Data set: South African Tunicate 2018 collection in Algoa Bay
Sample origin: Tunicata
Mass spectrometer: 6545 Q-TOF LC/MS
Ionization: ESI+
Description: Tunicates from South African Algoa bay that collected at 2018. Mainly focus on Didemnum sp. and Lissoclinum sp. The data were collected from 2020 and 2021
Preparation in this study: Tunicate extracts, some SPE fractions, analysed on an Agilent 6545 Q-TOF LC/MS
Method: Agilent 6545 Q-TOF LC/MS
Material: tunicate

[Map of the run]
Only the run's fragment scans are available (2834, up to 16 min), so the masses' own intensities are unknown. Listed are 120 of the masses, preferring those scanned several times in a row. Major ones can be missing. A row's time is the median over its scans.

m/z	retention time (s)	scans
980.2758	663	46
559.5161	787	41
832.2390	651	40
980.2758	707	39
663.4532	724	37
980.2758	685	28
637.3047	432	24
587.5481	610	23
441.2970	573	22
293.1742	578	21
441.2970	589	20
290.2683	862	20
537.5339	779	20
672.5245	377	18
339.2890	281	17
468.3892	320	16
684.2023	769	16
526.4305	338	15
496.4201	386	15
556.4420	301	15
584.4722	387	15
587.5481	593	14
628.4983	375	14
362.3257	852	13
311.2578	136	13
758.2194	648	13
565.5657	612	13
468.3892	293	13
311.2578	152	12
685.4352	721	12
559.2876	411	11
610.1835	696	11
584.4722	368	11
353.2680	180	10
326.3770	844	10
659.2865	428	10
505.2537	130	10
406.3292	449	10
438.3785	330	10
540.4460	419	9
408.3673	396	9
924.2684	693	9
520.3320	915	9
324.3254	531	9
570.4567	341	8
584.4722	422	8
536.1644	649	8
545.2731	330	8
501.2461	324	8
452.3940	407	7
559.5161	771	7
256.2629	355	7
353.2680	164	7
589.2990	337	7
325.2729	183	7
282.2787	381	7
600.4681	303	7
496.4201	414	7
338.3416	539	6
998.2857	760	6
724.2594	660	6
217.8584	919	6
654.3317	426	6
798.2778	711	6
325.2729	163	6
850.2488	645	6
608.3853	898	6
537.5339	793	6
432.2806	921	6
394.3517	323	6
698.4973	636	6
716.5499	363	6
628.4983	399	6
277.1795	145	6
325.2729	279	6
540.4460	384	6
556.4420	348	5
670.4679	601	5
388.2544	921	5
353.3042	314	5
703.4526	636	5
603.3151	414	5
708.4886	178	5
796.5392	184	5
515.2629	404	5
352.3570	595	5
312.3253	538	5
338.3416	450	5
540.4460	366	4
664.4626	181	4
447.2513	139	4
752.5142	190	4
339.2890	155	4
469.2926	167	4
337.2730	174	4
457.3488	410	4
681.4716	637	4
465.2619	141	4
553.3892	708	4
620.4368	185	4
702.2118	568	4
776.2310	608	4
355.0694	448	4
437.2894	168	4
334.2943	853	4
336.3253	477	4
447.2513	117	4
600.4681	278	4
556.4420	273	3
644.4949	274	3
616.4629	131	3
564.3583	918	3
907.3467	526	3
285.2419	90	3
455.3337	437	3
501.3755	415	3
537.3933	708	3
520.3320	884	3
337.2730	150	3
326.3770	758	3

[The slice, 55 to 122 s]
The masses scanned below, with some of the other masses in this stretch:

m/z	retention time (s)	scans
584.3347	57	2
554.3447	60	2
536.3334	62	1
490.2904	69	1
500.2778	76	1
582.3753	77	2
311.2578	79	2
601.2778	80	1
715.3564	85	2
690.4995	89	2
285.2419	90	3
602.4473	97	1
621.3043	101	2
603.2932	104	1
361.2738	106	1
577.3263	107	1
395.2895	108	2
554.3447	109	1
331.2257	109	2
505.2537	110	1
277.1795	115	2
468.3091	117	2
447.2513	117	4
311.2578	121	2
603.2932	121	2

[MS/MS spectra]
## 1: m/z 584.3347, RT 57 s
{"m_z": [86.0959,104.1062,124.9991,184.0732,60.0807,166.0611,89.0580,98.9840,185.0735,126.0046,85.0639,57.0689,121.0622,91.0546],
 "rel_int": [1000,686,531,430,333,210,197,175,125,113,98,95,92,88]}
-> Ion formula C30H51NO8P+; adduct and structure open. Confidence 0.91. Likely class: Glycerophospholipids.
Peak formulas, by exact mass:
  57.0689 = C4H9+
  60.0807 = C3H10N+
  85.0639 = C5H9O+
  86.0959 = C5H12N+
  91.0546 = C7H7+
  98.9840 = H4O4P+
  104.1062 = C5H14NO+
  124.9991 = C2H6O4P+
  184.0732 = C5H15NO4P+

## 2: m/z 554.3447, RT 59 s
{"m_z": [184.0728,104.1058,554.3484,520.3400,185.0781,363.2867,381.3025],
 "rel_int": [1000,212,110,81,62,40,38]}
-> A weak lead: PC 18:0;O, C26H52NO9P, [M+H]+. This scan alone may not settle the call. Confidence 0.86.
Peak formulas, by exact mass:
  184.0728 = C5H15NO4P+
  554.3484 = C26H53NO9P+ precursor

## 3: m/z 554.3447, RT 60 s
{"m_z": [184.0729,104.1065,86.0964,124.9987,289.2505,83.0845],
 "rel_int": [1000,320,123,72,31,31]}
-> A weak lead: PC 18:0;O, C26H52NO9P, [M+H]+. Confidence 0.89.
Peak formulas, by exact mass:
  86.0964 = C5H12N+
  104.1065 = C5H14NO+
  184.0729 = C5H15NO4P+

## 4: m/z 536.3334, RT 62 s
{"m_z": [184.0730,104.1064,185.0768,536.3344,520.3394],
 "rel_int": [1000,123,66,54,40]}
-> A weak lead: LPC 18:2;O, C26H50NO8P, [M+H]+. Confidence 0.91.
Peak formulas, by exact mass:
  104.1064 = C5H14NO+
  184.0730 = C5H15NO4P+
  536.3344 = C26H51NO8P+ precursor

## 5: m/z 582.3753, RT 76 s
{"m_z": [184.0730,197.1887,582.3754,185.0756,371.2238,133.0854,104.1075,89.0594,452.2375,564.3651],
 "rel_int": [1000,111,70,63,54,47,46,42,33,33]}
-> Tentative composition C28H57NO9P+. Confidence 0.69. Likely class: Glycerophospholipids.
Peak formulas, by exact mass:
  89.0594 = C4H9O2+
  104.1075 = C5H14NO+
  133.0854 = C6H13O3+
  184.0730 = C5H15NO4P+
  582.3754 = C28H57NO9P+ precursor

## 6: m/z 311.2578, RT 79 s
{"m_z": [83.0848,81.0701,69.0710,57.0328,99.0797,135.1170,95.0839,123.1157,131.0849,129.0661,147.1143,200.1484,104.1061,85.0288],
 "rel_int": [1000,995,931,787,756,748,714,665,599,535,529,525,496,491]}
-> By mass alone: 135.1170 C10H15+, 104.1061 C5H14NO+, 85.0288 C4H5O2+, 83.0848 C6H11+, 81.0701 C6H9+, 57.0328 C3H5O+. Often a marker: 104.1061 (choline); isomers are possible. Formula: undetermined. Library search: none.

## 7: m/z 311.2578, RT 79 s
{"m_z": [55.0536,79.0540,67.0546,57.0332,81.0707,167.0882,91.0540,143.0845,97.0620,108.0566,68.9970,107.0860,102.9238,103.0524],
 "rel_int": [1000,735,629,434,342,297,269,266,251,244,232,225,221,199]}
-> Ion formula C19H35O3+; adduct and structure open. Confidence 0.97.
Peak formulas, by exact mass:
  55.0536 = C4H7+
  57.0332 = C3H5O+
  67.0546 = C5H7+
  68.9970 = C3HO2+
  79.0540 = C6H7+
  81.0707 = C6H9+
  91.0540 = C7H7+
  107.0860 = C8H11+
  108.0566 = C7H8O+•
  143.0845 = C11H11+
Possible structures for C19H34O3 [M+H]+ (probability):
  S-Methoprene, COC(C)(C)CCCC(C)CC=CC(C)=CC(=O)OC(C)C 24%
  something else 76%

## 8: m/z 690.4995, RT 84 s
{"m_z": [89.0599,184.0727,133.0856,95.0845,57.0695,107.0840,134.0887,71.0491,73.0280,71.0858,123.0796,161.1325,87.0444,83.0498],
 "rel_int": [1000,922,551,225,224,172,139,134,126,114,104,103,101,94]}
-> By mass alone: 161.1325 C12H17+, 89.0599 C4H9O2+, 87.0444 C4H7O2+, 83.0498 C5H7O+, 73.0280 C3H5O2+, 71.0858 C5H11+, 57.0695 C4H9+. Often a marker: 89.0599 (polyethylene glycol unit); isomers are possible. Formula: undetermined. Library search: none.

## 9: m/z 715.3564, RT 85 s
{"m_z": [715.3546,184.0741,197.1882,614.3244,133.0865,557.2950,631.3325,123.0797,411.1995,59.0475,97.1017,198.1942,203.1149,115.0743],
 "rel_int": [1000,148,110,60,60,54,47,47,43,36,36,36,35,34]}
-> By mass alone: 133.0865 C6H13O3+, 97.1017 C7H13+. Often a marker: 133.0865 (polyethylene glycol unit); isomers are possible. Formula: undetermined. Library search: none.

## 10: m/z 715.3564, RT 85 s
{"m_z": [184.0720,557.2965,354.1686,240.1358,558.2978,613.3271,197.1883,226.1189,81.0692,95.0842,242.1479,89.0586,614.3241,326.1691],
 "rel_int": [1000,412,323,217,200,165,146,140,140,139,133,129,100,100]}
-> By mass alone: 81.0692 C6H9+. Formula: undetermined. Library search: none.

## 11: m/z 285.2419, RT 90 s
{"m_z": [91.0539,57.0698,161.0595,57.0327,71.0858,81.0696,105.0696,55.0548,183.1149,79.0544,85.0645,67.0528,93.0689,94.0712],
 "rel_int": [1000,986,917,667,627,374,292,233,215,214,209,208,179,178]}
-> Tentative composition C17H33O3+. Confidence 0.86.
Peak formulas, by exact mass:
  55.0548 = C4H7+
  57.0327 = C3H5O+
  57.0698 = C4H9+
  71.0858 = C5H11+
  79.0544 = C6H7+
  81.0696 = C6H9+
  85.0645 = C5H9O+
  91.0539 = C7H7+
  93.0689 = C7H9+
  105.0696 = C8H9+

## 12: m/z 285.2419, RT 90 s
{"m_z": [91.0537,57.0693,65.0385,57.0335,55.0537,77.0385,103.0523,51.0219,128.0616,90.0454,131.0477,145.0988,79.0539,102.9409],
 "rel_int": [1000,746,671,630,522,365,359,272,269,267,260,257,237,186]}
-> Tentative composition C17H33O3+. Confidence 0.73.
Peak formulas, by exact mass:
  51.0219 = C4H3+
  55.0537 = C4H7+
  57.0335 = C3H5O+
  57.0693 = C4H9+
  65.0385 = C5H5+
  77.0385 = C6H5+
  79.0539 = C6H7+
  90.0454 = C7H6+•
  91.0537 = C7H7+

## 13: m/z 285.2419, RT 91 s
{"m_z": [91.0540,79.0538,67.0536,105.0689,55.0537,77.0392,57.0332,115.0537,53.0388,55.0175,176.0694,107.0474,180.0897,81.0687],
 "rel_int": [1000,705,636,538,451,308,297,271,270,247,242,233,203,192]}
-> Tentative composition C17H33O3+. Confidence 0.81.
Peak formulas, by exact mass:
  53.0388 = C4H5+
  55.0175 = C3H3O+
  55.0537 = C4H7+
  57.0332 = C3H5O+
  67.0536 = C5H7+
  77.0392 = C6H5+
  79.0538 = C6H7+
  91.0540 = C7H7+
  105.0689 = C8H9+
Possible structures for C17H32O3 [M+H]+ (probability):
  Avocadyne, C#CCCCCCCCCCCCC(O)CC(O)CO 15%
  Heptadeca-5,16-diene-1,2,4-triol, C=CCCCCCCCCCC=CC(O)CC(O)CO 5%
  something else 80%

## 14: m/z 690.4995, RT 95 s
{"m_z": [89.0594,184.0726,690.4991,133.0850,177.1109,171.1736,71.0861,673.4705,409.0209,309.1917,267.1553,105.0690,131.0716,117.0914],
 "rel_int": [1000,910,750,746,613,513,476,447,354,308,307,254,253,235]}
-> Neutral losses: NH3 to 673.4705. By mass alone: 117.0914 C6H13O2+, 105.0690 C8H9+, 89.0594 C4H9O2+, 71.0861 C5H11+. Often a marker: 89.0594 (polyethylene glycol unit); isomers are possible. Formula: undetermined. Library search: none.

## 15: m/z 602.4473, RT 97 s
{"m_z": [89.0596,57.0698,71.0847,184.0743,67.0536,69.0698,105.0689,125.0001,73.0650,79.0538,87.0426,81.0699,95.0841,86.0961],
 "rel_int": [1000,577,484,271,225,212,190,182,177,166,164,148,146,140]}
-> By mass alone: 89.0596 C4H9O2+, 86.0961 C5H12N+, 81.0699 C6H9+, 79.0538 C6H7+, 73.0650 C4H9O+, 71.0847 C5H11+, 69.0698 C5H9+, 67.0536 C5H7+, 57.0698 C4H9+. Often a marker: 89.0596 (polyethylene glycol unit); isomers are possible. Formula: undetermined. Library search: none.

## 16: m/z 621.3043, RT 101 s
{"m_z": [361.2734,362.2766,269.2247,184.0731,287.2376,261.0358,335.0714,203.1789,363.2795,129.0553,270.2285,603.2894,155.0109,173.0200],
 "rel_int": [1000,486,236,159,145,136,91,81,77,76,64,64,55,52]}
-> Likely the lipid LPI 20:4 (C29H49O12P, [M+H]+). This scan alone may not settle the call. Confidence 0.82.
Peak formulas, by exact mass:
  129.0553 = C6H9O3+
  155.0109 = C3H8O5P+
  173.0200 = C3H10O6P+
  203.1789 = C15H23+
  261.0358 = C6H14O9P+
  269.2247 = C20H29+
  287.2376 = C20H31O+
  361.2734 = C23H37O3+
  603.2894 = C29H48O11P+

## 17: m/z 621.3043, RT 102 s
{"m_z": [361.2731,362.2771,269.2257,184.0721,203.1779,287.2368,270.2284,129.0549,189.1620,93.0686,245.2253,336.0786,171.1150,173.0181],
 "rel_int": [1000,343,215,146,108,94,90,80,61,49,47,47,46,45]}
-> Likely the lipid LPI 20:4 (C29H49O12P, [M+H]+). Confidence 0.85.
Peak formulas, by exact mass:
  129.0549 = C6H9O3+
  245.2253 = C18H29+
  269.2257 = C20H29+
  287.2368 = C20H31O+
  361.2731 = C23H37O3+

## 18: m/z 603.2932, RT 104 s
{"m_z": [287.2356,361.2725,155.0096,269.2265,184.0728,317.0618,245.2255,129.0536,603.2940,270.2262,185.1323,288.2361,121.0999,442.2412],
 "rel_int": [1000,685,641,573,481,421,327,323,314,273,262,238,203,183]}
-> Comes out with scan 16, and together they fit one molecule, C29H49O12P, as [M+H]+ there and [M+H-H2O]+ here. Going by this scan only: Formula: undetermined. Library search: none.

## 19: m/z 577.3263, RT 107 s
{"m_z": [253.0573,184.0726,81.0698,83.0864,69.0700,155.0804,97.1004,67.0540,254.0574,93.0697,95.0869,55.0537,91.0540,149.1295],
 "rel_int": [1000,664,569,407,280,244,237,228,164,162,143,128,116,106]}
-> By mass alone: 97.1004 C7H13+, 93.0697 C7H9+, 91.0540 C7H7+, 83.0864 C6H11+, 81.0698 C6H9+, 69.0700 C5H9+, 67.0540 C5H7+, 55.0537 C4H7+. Formula: undetermined. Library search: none.

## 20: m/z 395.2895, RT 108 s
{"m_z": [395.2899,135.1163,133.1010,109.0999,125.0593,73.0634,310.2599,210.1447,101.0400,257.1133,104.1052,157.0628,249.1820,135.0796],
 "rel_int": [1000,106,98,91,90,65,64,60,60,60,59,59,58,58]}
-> By mass alone: 135.1163 C10H15+, 133.1010 C10H13+. Formula: undetermined. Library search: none.

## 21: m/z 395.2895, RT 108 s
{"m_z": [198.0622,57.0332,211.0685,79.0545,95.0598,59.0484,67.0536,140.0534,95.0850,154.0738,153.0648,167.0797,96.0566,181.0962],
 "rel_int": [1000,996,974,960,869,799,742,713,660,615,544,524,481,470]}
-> By mass alone: 95.0850 C7H11+, 95.0598 C5H7N2+, 79.0545 C6H7+, 67.0536 C5H7+, 59.0484 C3H7O+, 57.0332 C3H5O+. Formula: undetermined. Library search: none.

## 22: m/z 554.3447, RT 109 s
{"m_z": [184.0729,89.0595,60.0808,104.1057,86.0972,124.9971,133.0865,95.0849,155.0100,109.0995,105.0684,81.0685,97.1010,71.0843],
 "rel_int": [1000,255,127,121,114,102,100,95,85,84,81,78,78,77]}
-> A weak lead: PC 18:0;O, C26H52NO9P, [M+H]+. Confidence 0.74.
Peak formulas, by exact mass:
  60.0808 = C3H10N+
  86.0972 = C5H12N+
  89.0595 = C4H9O2+
  95.0849 = C7H11+
  97.1010 = C7H13+
  133.0865 = C6H13O3+
  155.0100 = C3H8O5P+
  184.0729 = C5H15NO4P+

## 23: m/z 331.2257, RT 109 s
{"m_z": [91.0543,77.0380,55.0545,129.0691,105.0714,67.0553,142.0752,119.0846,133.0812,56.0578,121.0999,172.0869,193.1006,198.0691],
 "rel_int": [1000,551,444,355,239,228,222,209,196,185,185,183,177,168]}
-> Tentative composition C21H31O3+. This spectrum alone may not be enough to confirm it.

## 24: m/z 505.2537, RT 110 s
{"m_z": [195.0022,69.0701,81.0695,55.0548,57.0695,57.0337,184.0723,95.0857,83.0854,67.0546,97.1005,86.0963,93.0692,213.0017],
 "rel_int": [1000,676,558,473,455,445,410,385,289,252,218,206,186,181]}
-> By mass alone: 97.1005 C7H13+, 95.0857 C7H11+, 93.0692 C7H9+, 86.0963 C5H12N+, 83.0854 C6H11+, 81.0695 C6H9+, 69.0701 C5H9+, 67.0546 C5H7+, 57.0695 C4H9+, 57.0337 C3H5O+, 55.0548 C4H7+. Formula: undetermined. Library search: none.

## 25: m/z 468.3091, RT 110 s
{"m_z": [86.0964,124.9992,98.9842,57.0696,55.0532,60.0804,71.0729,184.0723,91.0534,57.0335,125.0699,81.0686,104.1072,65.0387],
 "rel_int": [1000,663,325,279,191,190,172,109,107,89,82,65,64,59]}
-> Tentative: LPC 14:0 (C22H46NO7P, [M+H]+). Belongs to lysophosphatidylcholine.
Peak formulas, by exact mass:
  55.0532 = C4H7+
  57.0335 = C3H5O+
  57.0696 = C4H9+
  60.0804 = C3H10N+
  86.0964 = C5H12N+
  98.9842 = H4O4P+
  104.1072 = C5H14NO+
  124.9992 = C2H6O4P+
  184.0723 = C5H15NO4P+

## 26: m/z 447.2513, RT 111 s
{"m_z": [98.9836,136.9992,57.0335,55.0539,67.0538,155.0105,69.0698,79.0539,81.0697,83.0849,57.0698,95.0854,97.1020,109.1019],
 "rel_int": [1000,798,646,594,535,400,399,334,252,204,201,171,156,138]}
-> A weak lead: LPG 16:1, C22H43O9P, [M+H-2H2O]+. Confidence 0.52.
Peak formulas, by exact mass:
  55.0539 = C4H7+
  57.0335 = C3H5O+
  57.0698 = C4H9+
  67.0538 = C5H7+
  69.0698 = C5H9+
  79.0539 = C6H7+
  81.0697 = C6H9+
  83.0849 = C6H11+
  95.0854 = C7H11+
  97.1020 = C7H13+
  98.9836 = H4O4P+
  109.1019 = C8H13+
  136.9992 = C3H6O4P+
  155.0105 = C3H8O5P+

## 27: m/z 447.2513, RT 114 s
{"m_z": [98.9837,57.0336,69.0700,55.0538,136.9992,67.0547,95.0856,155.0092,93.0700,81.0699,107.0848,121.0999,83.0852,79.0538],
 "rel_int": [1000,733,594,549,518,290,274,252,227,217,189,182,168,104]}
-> A weak lead: LPG 16:1, C22H43O9P, [M+H-2H2O]+. Confidence 0.51.
Peak formulas, by exact mass:
  55.0538 = C4H7+
  57.0336 = C3H5O+
  67.0547 = C5H7+
  69.0700 = C5H9+
  79.0538 = C6H7+
  81.0699 = C6H9+
  83.0852 = C6H11+
  93.0700 = C7H9+
  95.0856 = C7H11+
  98.9837 = H4O4P+
  107.0848 = C8H11+
  136.9992 = C3H6O4P+

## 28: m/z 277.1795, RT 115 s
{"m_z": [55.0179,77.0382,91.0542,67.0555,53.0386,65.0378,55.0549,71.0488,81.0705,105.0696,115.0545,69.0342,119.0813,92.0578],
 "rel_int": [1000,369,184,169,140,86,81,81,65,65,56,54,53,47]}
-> C17H25O3+; most likely C17H24O3 as [M+H]+. No structure assigned. Confidence 0.74.
Peak formulas, by exact mass:
  53.0386 = C4H5+
  55.0179 = C3H3O+
  55.0549 = C4H7+
  65.0378 = C5H5+
  69.0342 = C4H5O+
  71.0488 = C4H7O+
  77.0382 = C6H5+
  81.0705 = C6H9+
  91.0542 = C7H7+
  105.0696 = C8H9+
  115.0545 = C9H7+

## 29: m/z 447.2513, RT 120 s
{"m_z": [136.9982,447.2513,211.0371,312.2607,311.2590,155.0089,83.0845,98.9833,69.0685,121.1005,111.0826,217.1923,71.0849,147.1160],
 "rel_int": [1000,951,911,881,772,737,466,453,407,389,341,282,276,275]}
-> By mass alone: 147.1160 C11H15+, 121.1005 C9H13+, 71.0849 C5H11+. Formula: undetermined. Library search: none.

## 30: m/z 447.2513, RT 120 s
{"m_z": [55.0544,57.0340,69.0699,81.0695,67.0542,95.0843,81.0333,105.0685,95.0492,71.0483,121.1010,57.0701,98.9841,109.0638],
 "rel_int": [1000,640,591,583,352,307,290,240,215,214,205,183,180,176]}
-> By mass alone: 121.1010 C9H13+, 95.0492 C6H7O+, 81.0695 C6H9+, 69.0699 C5H9+, 67.0542 C5H7+, 57.0701 C4H9+, 57.0340 C3H5O+, 55.0544 C4H7+. Formula: undetermined. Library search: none.

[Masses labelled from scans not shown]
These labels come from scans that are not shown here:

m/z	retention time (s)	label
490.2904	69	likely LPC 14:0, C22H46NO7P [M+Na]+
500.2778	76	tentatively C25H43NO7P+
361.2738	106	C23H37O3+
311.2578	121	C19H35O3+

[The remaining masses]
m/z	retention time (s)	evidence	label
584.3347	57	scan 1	C30H51NO8P+
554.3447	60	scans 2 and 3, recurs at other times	tentatively PC 18:0;O, C26H52NO9P [M+H]+ (perhaps background, or a peak's tail)
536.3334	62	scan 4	tentatively LPC 18:2;O, C26H50NO8P [M+H]+
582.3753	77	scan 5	tentatively C28H57NO9P+
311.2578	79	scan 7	C19H35O3+
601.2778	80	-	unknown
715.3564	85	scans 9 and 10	unknown
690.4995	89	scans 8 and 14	unknown
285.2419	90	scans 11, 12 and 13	tentatively C17H33O3+
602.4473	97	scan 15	unknown
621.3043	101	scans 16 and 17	likely LPI 20:4, C29H49O12P [M+H]+
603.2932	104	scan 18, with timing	probably [M+H-H2O]+ of the molecule that gives 621.3043 (likely LPI 20:4)
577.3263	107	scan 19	unknown
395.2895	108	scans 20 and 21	unknown
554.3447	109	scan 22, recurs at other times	tentatively PC 18:0;O, C26H52NO9P [M+H]+ (perhaps background, or a peak's tail)
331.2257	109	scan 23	tentatively C21H31O3+
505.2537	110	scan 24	unknown
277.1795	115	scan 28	probably C17H24O3 [M+H]+
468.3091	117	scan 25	tentatively LPC 14:0 or an isomer, C22H46NO7P [M+H]+
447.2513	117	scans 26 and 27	tentatively LPG 16:1, C22H43O9P [M+H-2H2O]+
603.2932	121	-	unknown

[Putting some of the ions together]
- At 101 s, 2 masses probably come from one molecule, likely LPI 20:4 (C29H49O12P): 621.3043 [M+H]+ and 603.2932 [M+H-H2O]+.